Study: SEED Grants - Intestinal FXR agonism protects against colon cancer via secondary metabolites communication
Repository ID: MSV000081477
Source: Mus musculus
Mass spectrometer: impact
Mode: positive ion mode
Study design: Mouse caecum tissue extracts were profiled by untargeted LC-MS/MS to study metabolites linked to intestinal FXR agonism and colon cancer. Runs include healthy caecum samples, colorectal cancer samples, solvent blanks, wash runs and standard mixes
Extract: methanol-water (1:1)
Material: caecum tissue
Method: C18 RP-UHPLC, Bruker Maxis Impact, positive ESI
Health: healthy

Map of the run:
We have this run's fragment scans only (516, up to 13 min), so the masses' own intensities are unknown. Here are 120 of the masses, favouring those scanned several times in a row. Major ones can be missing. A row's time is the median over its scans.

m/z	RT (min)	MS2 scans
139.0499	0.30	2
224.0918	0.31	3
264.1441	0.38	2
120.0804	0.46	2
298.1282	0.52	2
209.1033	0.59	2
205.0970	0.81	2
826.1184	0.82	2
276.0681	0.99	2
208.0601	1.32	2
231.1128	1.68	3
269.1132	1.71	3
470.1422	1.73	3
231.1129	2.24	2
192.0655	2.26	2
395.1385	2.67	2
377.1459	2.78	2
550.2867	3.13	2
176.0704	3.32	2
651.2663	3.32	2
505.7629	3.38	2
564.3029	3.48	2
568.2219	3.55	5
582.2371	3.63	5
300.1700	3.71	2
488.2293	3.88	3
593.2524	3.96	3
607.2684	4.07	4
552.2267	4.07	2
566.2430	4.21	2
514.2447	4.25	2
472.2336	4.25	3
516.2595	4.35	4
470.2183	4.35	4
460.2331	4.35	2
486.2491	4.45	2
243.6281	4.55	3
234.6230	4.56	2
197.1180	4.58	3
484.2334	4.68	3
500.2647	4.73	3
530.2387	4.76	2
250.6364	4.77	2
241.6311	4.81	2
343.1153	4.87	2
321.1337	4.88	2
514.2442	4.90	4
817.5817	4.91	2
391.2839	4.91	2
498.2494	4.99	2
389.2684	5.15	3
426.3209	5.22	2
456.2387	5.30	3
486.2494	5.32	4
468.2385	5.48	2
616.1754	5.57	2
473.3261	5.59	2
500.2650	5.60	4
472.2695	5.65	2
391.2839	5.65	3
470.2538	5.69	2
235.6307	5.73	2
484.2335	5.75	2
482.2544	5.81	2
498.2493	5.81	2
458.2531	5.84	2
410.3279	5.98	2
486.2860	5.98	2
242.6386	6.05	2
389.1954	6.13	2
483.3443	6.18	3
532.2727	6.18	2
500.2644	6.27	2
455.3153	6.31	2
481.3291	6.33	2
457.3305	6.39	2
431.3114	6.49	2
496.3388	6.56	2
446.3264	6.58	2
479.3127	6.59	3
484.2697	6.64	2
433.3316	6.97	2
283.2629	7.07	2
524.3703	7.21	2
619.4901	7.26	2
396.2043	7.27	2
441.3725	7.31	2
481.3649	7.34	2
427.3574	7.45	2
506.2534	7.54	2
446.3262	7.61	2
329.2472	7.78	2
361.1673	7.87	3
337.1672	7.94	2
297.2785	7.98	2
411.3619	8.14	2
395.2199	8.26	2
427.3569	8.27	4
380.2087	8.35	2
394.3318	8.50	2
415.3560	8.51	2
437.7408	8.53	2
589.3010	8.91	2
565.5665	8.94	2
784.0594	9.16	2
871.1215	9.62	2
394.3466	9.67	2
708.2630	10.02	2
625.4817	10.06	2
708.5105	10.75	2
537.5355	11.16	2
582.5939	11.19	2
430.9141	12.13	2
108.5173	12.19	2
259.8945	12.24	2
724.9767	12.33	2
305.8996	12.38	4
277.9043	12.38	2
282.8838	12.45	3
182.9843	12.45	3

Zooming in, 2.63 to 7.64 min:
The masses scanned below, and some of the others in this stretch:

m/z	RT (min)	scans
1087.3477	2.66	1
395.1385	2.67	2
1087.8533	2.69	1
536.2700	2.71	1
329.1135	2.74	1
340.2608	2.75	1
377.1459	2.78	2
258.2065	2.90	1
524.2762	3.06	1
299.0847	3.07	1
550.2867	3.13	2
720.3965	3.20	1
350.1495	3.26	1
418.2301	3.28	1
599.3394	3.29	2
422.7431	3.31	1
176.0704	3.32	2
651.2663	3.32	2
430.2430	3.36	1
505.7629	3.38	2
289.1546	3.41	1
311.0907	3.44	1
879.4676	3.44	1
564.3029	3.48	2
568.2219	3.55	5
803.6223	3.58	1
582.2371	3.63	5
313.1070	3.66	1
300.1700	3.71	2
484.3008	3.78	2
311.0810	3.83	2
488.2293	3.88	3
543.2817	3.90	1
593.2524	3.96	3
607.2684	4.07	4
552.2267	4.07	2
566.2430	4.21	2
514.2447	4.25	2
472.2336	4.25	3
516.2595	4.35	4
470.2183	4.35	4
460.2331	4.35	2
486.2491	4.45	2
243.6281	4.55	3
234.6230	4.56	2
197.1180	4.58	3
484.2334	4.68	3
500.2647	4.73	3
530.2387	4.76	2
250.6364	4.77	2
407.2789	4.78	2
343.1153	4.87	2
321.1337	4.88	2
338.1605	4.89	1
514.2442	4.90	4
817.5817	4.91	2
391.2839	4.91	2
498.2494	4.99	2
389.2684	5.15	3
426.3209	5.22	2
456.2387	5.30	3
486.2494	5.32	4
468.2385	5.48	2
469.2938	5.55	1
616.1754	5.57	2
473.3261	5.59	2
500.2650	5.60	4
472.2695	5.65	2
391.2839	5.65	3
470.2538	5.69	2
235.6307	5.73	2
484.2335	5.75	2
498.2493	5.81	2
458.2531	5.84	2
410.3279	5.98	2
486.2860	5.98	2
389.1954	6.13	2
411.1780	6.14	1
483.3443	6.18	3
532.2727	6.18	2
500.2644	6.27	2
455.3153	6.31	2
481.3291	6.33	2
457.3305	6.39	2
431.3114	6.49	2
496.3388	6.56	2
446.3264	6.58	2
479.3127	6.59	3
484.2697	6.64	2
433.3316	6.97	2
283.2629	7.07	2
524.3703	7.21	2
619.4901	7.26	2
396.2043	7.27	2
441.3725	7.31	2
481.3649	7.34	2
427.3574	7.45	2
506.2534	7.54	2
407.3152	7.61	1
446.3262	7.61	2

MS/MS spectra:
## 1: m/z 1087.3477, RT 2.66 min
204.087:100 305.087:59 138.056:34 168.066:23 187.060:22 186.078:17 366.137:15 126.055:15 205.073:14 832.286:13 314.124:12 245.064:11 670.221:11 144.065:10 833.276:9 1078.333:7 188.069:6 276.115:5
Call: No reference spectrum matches. Formula: undetermined. Small ions: 168.066 C8H10NO3+, 144.065 C6H10NO3+, 126.055 C6H8NO2+.

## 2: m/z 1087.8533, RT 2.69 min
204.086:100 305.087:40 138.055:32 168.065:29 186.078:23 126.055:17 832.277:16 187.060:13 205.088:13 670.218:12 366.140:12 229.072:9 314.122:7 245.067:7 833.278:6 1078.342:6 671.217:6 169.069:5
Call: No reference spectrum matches. Formula: undetermined. Small ions: 138.055 C7H8NO2+, 126.055 C6H8NO2+.

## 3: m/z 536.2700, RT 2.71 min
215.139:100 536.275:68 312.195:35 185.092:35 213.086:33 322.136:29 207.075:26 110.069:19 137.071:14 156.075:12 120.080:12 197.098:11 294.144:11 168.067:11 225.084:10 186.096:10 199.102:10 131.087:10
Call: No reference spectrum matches. Formula: undetermined. Small ions: 137.071 C7H9N2O+, 120.080 C8H10N+.

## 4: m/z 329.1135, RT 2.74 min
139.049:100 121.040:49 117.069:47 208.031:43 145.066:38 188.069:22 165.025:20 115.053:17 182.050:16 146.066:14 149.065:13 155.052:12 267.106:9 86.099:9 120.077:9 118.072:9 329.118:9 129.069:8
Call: Tentative composition C17H17N2O5+. (p = 0.53).
Peak formulas, by exact mass: 139.049 C6H7N2O2+; 129.069 C10H9+; 121.040 C6H5N2O+; 117.069 C9H9+
Possible structures for C17H16N2O5 [M+H]+ (probability): 3-benzyl-4-(4-nitroanilino)-4-oxobutanoic acid, O=C(O)CC(Cc1ccccc1)C(=O)Nc1ccc([N+](=O)[O-])cc1 23%; O=C(C=Cc1ccc(CO)c(CO)c1)Nc1ccncc1C(=O)O 9%; not listed 68%

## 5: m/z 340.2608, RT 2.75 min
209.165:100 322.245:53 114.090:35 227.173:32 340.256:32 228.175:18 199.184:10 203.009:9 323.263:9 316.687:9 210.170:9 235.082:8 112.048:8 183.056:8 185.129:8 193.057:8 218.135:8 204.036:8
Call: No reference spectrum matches. Formula: undetermined.

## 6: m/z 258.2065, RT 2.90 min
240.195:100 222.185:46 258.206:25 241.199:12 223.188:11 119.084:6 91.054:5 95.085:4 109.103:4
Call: Likely formula C14H27NO3 ([M+H]+, ion C14H28NO3+). A better scan would help confirm this. (p = 0.76).
Peak formulas, by exact mass: 258.206 C14H28NO3+ (precursor); 240.195 C14H26NO2+ (H2O lost); 222.185 C14H24NO+ (2 H2O lost); 95.085 C7H11+; 91.054 C7H7+

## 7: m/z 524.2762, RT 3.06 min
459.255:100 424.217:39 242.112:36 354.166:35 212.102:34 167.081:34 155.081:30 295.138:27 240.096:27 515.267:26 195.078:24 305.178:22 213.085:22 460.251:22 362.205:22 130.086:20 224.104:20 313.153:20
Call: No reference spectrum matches. Formula: undetermined. Small ions: 167.081 C8H11N2O2+, 155.081 C7H11N2O2+, 130.086 C6H12NO2+.

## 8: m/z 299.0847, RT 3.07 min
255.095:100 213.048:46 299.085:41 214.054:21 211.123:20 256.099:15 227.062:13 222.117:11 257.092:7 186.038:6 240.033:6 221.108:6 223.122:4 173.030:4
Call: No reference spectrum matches. Candidate ion formulas, none certain: C16H15N2O2S+, score 0.53. The first would be C16H14N2O2S as [M+H]+. If C16H15N2O2S+: fragment formulas: 255.095 C15H15N2S+, 213.048 C12H9N2S+, 211.123 C14H15N2+. Losses from the precursor: CO2 to 255.095.

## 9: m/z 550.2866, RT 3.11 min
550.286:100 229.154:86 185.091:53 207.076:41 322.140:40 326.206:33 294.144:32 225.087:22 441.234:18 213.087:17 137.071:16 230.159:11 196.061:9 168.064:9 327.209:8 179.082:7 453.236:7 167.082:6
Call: Likely formula C26H39N5O8 ([M+H]+, ion C26H40N5O8+). (p = 0.93).
Peak formulas, by exact mass: 550.286 C26H40N5O8+ (precursor); 441.234 C20H33N4O7+; 326.206 C16H28N3O4+; 322.140 C15H20N3O5+; 294.144 C14H20N3O4+; 229.154 C11H21N2O3+; 225.087 C10H13N2O4+; 213.087 C9H13N2O4+; 207.076 C10H11N2O3+; 185.091 C8H13N2O3+; 168.064 C8H10NO3+; 167.082 C8H11N2O2+; 137.071 C7H9N2O+

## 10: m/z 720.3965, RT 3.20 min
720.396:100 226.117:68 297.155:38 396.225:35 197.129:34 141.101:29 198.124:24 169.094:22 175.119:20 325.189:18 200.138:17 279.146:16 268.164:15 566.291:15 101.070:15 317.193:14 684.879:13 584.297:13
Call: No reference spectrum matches. Formula: undetermined.

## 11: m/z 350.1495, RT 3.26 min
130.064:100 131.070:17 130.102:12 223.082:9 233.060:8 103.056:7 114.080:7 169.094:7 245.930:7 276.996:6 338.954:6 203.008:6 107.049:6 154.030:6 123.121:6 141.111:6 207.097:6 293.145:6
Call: Likely formula C20H19N3O3 ([M+H]+, ion C20H20N3O3+). (p = 0.81).
Peak formulas, by exact mass: 233.060 C16H9O2+; 130.064 C9H8N+; 107.049 C7H7O+

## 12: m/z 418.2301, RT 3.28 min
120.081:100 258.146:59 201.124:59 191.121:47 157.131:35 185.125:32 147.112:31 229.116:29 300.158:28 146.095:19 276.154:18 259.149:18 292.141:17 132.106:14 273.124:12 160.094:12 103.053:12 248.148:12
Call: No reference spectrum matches. Formula: undetermined. Small ions: 147.112 C6H15N2O2+, 120.081 C8H10N+. Often a marker: 120.081 (phenylalanine immonium); isomers are possible.

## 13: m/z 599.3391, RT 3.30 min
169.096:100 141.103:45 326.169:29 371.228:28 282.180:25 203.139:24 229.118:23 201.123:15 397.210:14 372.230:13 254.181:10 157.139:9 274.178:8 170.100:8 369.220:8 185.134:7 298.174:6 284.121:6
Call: Likely formula C27H46N6O9 ([M+H]+, ion C27H47N6O9+). (p = 0.96). Class: Polypeptides.
Peak formulas, by exact mass: 397.210 C20H31NO7+•; 282.180 C14H24N3O3+; 254.181 C8H24N5O4+; 229.118 C10H17N2O4+; 203.139 C9H19N2O3+; 201.123 C9H17N2O3+

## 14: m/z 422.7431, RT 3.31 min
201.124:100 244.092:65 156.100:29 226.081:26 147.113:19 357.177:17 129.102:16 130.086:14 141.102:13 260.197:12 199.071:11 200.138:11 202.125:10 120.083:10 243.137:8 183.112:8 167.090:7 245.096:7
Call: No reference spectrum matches. Formula: undetermined. Small ions: 147.113 C6H15N2O2+, 141.102 C7H13N2O+, 130.086 C6H12NO2+.

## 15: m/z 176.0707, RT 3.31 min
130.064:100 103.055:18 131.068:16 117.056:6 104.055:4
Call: Tentative composition C10H10NO2+. The call may need more than this one scan. (p = 0.71).
Peak formulas, by exact mass: 130.064 C9H8N+ (CH2O2 lost)
Possible structures for C10H9NO2 [M+H]+ (probability): Indole-3-acetic acid, O=C(O)Cc1c[nH]c2ccccc12 45%; not listed 55%

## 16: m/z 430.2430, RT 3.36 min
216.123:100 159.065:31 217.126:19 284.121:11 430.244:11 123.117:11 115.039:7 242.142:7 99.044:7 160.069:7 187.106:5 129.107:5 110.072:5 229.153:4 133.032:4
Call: Tentatively COC(=O)CCC(=O)OCCN1C(C)(C)CC(OC(=O)CCC(=O)OC)CC1(C)C (C21H35NO8, [M+H]+). (p = 0.63). Class: Carboxylic acids and derivatives. A better scan would help confirm this.
Peak formulas, by exact mass: 430.244 C21H36NO8+ (precursor); 216.123 C10H18NO4+; 159.065 C7H11O4+; 123.117 C9H15+; 115.039 C5H7O3+; 99.044 C5H7O2+
Possible structures for C21H35NO8 [M+H]+ (probability): COC(=O)CCC(=O)OCCN1C(C)(C)CC(OC(=O)CCC(=O)OC)CC1(C)C 63%; not listed 37%

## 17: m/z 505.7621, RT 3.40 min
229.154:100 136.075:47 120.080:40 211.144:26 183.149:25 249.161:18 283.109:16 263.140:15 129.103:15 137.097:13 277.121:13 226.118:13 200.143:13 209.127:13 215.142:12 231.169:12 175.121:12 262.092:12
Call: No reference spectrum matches. Formula: undetermined. Small ions: 120.080 C8H10N+. Often a marker: 120.080 (phenylalanine immonium); isomers are possible.

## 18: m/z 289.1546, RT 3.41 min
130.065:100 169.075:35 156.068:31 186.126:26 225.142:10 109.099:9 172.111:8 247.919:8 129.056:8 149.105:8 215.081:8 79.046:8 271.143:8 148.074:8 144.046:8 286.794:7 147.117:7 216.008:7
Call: Likely formula C16H20N2O3 ([M+H]+, ion C16H21N2O3+). (p = 0.85).
Peak formulas, by exact mass: 271.143 C16H19N2O2+ (H2O lost); 215.081 C12H11N2O2+ (C4H10O lost); 172.111 C12H14N+; 169.075 C11H9N2+; 156.068 C10H8N2+•; 147.117 C11H15+; 130.065 C9H8N+

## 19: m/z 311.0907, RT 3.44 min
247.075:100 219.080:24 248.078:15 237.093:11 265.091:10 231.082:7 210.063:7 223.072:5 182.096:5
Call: Likely formula C18H14O5 ([M+H]+, ion C18H15O5+). A better scan would help confirm this. (p = 0.71).
Peak formulas, by exact mass: 247.075 C17H11O2+ (CH2O2 + H2O lost); 219.080 C16H11O+ (C2H4O4 lost)

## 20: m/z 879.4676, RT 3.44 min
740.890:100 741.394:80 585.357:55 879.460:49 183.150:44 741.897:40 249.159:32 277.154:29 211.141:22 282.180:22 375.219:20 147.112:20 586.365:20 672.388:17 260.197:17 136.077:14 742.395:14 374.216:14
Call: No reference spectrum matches. Formula: undetermined. Small ions: 147.112 C6H15N2O2+.

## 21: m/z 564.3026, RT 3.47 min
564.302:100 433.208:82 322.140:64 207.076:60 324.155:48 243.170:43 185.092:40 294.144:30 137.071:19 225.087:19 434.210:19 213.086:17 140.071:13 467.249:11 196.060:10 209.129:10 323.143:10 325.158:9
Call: Likely formula C27H41N5O8 ([M+H]+, ion C27H42N5O8+). (p = 0.87).
Peak formulas, by exact mass: 564.302 C27H42N5O8+ (precursor); 467.249 C22H35N4O7+ (C5H7NO lost); 433.208 C21H29N4O6+; 324.155 C15H22N3O5+; 322.140 C15H20N3O5+; 294.144 C14H20N3O4+; 243.170 C12H23N2O3+; 225.087 C10H13N2O4+; 213.086 C9H13N2O4+; 209.129 C11H17N2O2+; 207.076 C10H11N2O3+; 185.092 C8H13N2O3+; 140.071 C7H10NO2+; 137.071 C7H9N2O+
Possible structures for C27H41N5O8 [M+H]+ (probability): CCC(C)C1NC(=O)C2CCCCN2C(=O)C2CCCN2C(=O)CC(C(=O)O)NC(=O)C2CC(CCN2)OC1=O 47%; not listed 53%

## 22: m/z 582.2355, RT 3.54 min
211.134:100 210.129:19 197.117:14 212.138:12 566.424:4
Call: Tentative composition C27H37N5NaO6S+. Another ion of the same compound would help confirm this. (p = 0.64).
Peak formulas, by exact mass: 211.134 C15H17N+•; 210.129 C10H21NNaS+; 197.117 C11H17O3+

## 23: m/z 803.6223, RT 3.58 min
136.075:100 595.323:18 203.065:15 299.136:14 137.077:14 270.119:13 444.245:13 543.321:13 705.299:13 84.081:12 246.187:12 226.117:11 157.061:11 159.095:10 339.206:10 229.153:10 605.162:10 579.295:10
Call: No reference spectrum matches. Formula: undetermined. Small ions: 84.081 C5H10N+.

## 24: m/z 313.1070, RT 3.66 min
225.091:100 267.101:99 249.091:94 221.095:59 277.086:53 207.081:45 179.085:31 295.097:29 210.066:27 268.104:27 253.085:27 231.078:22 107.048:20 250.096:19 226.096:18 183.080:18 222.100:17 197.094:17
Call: Likely formula C18H16O5 ([M+H]+, ion C18H17O5+). (p = 0.89).
Peak formulas, by exact mass: 277.086 C18H13O3+ (2 H2O lost); 267.101 C17H15O3+ (CH2O2 lost); 253.085 C16H13O3+ (C2H4O2 lost); 249.091 C17H13O2+ (CH2O2 + H2O lost); 225.091 C15H13O2+ (C3H4O3 lost); 221.095 C16H13O+ (C2H4O4 lost); 207.081 C15H11O+; 183.080 C13H11O+; 179.085 C14H11+; 107.048 C7H7O+

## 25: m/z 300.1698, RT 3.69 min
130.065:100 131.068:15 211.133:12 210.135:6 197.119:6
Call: Tentative composition C17H22N3O2+. (p = 0.52).
Peak formulas, by exact mass: 130.065 C9H8N+

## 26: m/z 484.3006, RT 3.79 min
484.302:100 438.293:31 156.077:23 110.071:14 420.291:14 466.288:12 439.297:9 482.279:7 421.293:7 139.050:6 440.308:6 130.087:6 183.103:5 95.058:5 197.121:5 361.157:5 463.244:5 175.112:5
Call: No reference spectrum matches. Formula: undetermined. Losses from the precursor: H2O to 466.288. Small ions: 139.050 C6H7N2O2+, 110.071 C5H8N3+. Often a marker: 110.071 (histidine immonium); isomers are possible.

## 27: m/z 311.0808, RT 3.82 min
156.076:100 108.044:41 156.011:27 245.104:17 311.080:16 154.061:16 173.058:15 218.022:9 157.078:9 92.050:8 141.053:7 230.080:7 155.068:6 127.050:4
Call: [M+H]+ of C12H14N4O4S, probably Sulfadimethoxine, COc1cc(NS(=O)(=O)c2ccc(N)cc2)nc(OC)n1. (p = 0.78). Class: Benzene and substituted derivatives.
Peak formulas, by exact mass: 311.080 C12H15N4O4S+ (precursor); 245.104 C12H13N4O2+ (H2O2S lost); 218.022 C6H8N3O4S+ (*S(=O)(=O)Nc1cc(OC)nc(OC)n1); 173.058 C9H7N3O+•; 156.076 C6H10N3O2+ (*Nc1cc(OC)nc(OC)n1); 156.011 C6H6NO2S+ (*S(=O)(=O)c1ccc(N)cc1); 154.061 C6H8N3O2+ (*Nc1cc(OC)nc(OC)n1); 127.050 C5H7N2O2+; 108.044 C6H6NO+; 92.050 C6H6N+ (*c1ccc(N)cc1)
Possible structures for C12H14N4O4S [M+H]+ (probability): Sulfadimethoxine, COc1cc(NS(=O)(=O)c2ccc(N)cc2)nc(OC)n1 78%; sulphamoprine, COc1cc(OC)nc(NS(=O)(=O)c2ccc(N)cc2)n1 9%; Sulfadoxine, COc1ncnc(NS(=O)(=O)c2ccc(N)cc2)c1OC 5%; not listed 8%

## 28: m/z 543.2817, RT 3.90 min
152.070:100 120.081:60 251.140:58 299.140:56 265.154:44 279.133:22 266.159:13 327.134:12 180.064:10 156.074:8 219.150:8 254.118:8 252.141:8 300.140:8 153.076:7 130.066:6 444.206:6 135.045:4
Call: Likely formula C28H38N4O7 ([M+H]+, ion C28H39N4O7+). (p = 0.97). Class: Polypeptides.
Peak formulas, by exact mass: 327.134 C18H19N2O4+; 299.140 C17H19N2O3+; 279.133 C14H19N2O4+; 265.154 C14H21N2O3+; 254.118 C16H16NO2+; 251.140 C13H19N2O3+; 152.070 C8H10NO2+; 130.066 C9H8N+; 120.081 C8H10N+

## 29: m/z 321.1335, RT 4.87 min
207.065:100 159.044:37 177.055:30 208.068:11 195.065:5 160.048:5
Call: C17H20O6, seen as [M+H]+. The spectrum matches mycophenolic acid, COc1c(C)c2c(c(O)c1CC=C(C)CCC(=O)O)C(=O)OC2 (MSI level 2).
Peak formulas, by exact mass: 207.065 C11H11O4+ (*Cc1c(O)c2c(c(C)c1OC)COC2=O); 195.065 C10H11O4+ (*c1c(O)c2c(c(C)c1OC)COC2=O); 177.055 C10H9O3+; 159.044 C10H7O2+

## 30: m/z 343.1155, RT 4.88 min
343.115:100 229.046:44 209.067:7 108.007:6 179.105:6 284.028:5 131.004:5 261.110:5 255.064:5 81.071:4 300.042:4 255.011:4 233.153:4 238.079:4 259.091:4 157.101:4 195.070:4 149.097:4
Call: Appears at about the same time as scan 29, and the two masses fit one molecule, C17H20O6, as [M+H]+ there and [M+Na]+ here. Tentatively mycophenolic acid, COc1c(C)c2c(c(O)c1CC=C(C)CCC(=O)O)C(=O)OC2 (C17H20O6, [M+Na]+). (p = 0.58).
Peak formulas, by exact mass: 343.115 C17H20NaO6+ (precursor); 261.110 C13H18NaO4+ (C4H2O2 lost); 255.064 C15H11O4+; 229.046 C11H10NaO4+; 157.101 C12H13+
Possible structures for C17H20O6 [M+Na]+ (probability): mycophenolic acid, COc1c(C)c2c(c(O)c1CC=C(C)CCC(=O)O)C(=O)OC2 58%; not listed 42%

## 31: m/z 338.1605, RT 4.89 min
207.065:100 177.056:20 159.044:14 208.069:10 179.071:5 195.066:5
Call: Comes out with scan 29, and the two masses fit one molecule, C17H20O6, as [M+H]+ there and [M+NH4]+ here. mycophenolic acid, C17H20O6, [M+NH4]+, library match (level 2). SMILES COc1c(C)c2c(c(O)c1CC=C(C)CCC(=O)O)C(=O)OC2.
Peak formulas, by exact mass: 207.065 C11H11O4+ (*Cc1c(O)c2c(c(C)c1OC)COC2=O); 195.066 C10H11O4+ (*c1c(O)c2c(c(C)c1OC)COC2=O); 159.044 C10H7O2+

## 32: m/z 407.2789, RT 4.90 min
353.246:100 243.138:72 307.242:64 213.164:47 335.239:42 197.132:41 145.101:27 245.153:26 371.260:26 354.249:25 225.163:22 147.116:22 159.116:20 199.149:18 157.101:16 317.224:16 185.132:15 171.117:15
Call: C24H38O5, seen as [M+H]+. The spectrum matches 3-alpha-7-beta-12-keto, CC(CCC(=O)O)C1CCC2C3C(O)CC4CC(O)CCC4(C)C3CC(=O)C12C (MSI level 2).
Peak formulas, by exact mass: 353.246 C24H33O2+ (3 H2O lost); 307.242 C23H31+; 245.153 C16H21O2+; 213.164 C16H21+; 197.132 C15H17+; 185.132 C14H17+; 171.117 C13H15+; 159.116 C12H15+; 157.101 C12H13+; 147.116 C11H15+; 145.101 C11H13+

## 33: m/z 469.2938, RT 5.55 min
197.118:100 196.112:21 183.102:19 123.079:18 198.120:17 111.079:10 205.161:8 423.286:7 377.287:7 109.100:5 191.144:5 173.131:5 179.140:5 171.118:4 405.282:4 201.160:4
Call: Ion formula C29H41O5+; adduct and structure open. A better scan would help confirm this. (p = 0.97).
Peak formulas, by exact mass: 197.118 C11H17O3+; 183.102 C10H15O3+; 123.079 C8H11O+; 109.100 C8H13+

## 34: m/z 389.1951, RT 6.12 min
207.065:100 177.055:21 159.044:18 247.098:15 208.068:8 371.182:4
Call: C22H28O6, seen as [M+H]+. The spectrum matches 10-(4-hydroxy-6-methoxy-7-methyl-3-oxo-1H-2-benzofuran-5-yl)-4,8-dimethyldeca-4,8-dienoic acid, COc1c(C)c2c(c(O)c1CC=C(C)CCC=C(C)CCC(=O)O)C(=O)OC2 (MSI level 2).
Peak formulas, by exact mass: 207.065 C11H11O4+ (*Cc1c(O)c2c(c(C)c1OC)COC2=O); 177.055 C10H9O3+; 159.044 C10H7O2+

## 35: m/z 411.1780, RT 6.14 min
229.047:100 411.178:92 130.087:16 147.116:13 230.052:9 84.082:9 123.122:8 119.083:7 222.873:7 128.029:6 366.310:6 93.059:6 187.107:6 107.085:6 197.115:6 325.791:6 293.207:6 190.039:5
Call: Appears at about the same time as scan 34, and together they fit one molecule, C22H28O6, as [M+H]+ there and [M+Na]+ here. The ion is then C22H28NaO6+.
Peak formulas, by exact mass: 411.178 C22H28NaO6+ (precursor); 229.047 C11H10NaO4+; 197.115 C9H18NaO3+; 147.116 C11H15+; 107.085 C8H11+

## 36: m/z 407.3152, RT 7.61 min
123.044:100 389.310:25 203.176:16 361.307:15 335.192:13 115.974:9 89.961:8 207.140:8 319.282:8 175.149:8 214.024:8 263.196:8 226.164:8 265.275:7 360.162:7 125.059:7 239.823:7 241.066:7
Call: Ion formula C25H43O4+; adduct and structure open. (p = 0.96).
Peak formulas, by exact mass: 319.282 C18H39O4+ (C7H4 lost); 125.059 C7H9O2+; 123.044 C7H7O2+

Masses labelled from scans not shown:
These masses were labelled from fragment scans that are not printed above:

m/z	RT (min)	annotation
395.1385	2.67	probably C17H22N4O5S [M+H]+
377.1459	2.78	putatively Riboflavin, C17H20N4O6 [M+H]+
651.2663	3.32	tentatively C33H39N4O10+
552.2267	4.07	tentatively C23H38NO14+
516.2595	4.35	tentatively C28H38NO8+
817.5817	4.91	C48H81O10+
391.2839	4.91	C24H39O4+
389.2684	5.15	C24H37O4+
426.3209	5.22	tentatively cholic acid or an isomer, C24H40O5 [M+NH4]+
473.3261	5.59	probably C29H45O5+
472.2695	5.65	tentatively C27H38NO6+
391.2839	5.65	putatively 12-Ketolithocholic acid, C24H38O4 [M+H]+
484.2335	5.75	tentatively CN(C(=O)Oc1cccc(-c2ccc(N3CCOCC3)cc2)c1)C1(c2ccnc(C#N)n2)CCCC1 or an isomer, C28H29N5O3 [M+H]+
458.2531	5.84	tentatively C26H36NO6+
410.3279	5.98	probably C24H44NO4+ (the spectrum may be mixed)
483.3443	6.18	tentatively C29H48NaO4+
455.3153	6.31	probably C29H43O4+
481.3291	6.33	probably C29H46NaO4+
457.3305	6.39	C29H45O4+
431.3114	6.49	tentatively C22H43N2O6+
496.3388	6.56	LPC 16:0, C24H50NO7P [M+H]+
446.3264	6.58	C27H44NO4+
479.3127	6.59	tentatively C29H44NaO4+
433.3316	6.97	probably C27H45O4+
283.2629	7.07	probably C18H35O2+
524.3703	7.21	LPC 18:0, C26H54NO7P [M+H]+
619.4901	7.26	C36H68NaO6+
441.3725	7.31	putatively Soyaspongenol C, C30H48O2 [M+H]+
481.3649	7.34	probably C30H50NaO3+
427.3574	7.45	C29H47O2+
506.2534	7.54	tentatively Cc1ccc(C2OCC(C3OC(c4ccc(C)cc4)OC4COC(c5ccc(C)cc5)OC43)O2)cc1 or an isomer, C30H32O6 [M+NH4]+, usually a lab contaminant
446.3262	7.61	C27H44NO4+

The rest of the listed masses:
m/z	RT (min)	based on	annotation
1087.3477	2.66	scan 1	not assigned
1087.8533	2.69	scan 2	not assigned
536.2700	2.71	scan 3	not assigned
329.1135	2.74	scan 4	tentatively C17H17N2O5+
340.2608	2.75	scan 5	not assigned
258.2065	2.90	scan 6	probably C14H27NO3 [M+H]+
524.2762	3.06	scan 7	not assigned
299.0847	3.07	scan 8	not assigned
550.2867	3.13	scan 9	probably C26H39N5O8 [M+H]+
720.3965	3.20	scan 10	not assigned
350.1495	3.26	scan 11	probably C20H19N3O3 [M+H]+
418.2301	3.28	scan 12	not assigned
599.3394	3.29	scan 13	probably C27H46N6O9 [M+H]+
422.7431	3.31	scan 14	not assigned
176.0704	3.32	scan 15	tentatively C10H10NO2+
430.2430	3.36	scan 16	tentatively COC(=O)CCC(=O)OCCN1C(C)(C)CC(OC(=O)CCC(=O)OC)CC1(C)C, C21H35NO8 [M+H]+, usually a lab contaminant
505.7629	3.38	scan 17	not assigned
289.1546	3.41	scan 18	probably C16H20N2O3 [M+H]+
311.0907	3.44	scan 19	probably C18H14O5 [M+H]+
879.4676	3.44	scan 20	not assigned
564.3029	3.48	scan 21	probably C27H41N5O8 [M+H]+
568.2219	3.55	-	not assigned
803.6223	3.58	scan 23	not assigned
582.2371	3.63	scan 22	tentatively C27H37N5NaO6S+
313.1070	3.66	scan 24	probably C18H16O5 [M+H]+
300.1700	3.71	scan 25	tentatively C17H22N3O2+
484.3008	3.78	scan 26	not assigned
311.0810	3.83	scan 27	likely Sulfadimethoxine, C12H14N4O4S [M+H]+, often an added standard
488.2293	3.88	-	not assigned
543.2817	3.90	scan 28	probably C28H38N4O7 [M+H]+
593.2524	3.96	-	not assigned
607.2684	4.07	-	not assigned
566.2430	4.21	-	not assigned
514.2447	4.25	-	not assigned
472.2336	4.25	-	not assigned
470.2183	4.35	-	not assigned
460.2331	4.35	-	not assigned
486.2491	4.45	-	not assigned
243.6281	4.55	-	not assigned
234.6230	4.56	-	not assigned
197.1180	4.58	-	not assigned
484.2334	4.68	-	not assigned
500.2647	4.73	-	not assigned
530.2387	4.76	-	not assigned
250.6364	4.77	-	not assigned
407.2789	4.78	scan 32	putatively 3-alpha-7-beta-12-keto, C24H38O5 [M+H]+
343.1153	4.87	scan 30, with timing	probably [M+Na]+ of the molecule that gives 321.1337 (putatively mycophenolic acid)
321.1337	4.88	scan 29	putatively mycophenolic acid, C17H20O6 [M+H]+
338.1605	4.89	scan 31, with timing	probably [M+NH4]+ of the molecule that gives 321.1337 (putatively mycophenolic acid)
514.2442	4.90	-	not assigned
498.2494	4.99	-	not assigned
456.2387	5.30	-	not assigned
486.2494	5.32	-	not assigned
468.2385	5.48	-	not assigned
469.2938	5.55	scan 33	probably C29H41O5+
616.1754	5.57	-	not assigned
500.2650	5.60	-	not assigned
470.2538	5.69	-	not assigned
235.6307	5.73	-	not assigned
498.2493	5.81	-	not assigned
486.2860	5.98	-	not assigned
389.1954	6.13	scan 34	putatively 10-(4-hydroxy-6-methoxy-7-methyl-3-oxo-1H-2-benzofuran-5-yl)-4,8-dimethyldeca-4,8-dienoic acid, C22H28O6 [M+H]+
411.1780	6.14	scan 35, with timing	probably [M+Na]+ of the molecule that gives 389.1954 (C22H28O6)
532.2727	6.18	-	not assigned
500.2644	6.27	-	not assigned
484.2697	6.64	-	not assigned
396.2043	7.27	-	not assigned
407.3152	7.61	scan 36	C25H43O4+

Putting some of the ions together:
- At 4.88 min, 3 masses probably come from one molecule, putatively mycophenolic acid (C17H20O6): 321.1337 [M+H]+, 343.1153 [M+Na]+ and 338.1605 [M+NH4]+.
- At 6.13 min, 2 masses probably come from one molecule, putatively 10-(4-hydroxy-6-methoxy-7-methyl-3-oxo-1H-2-benzofuran-5-yl)-4,8-dimethyldeca-4,8-dienoic acid (C22H28O6): 389.1954 [M+H]+ and 411.1780 [M+Na]+.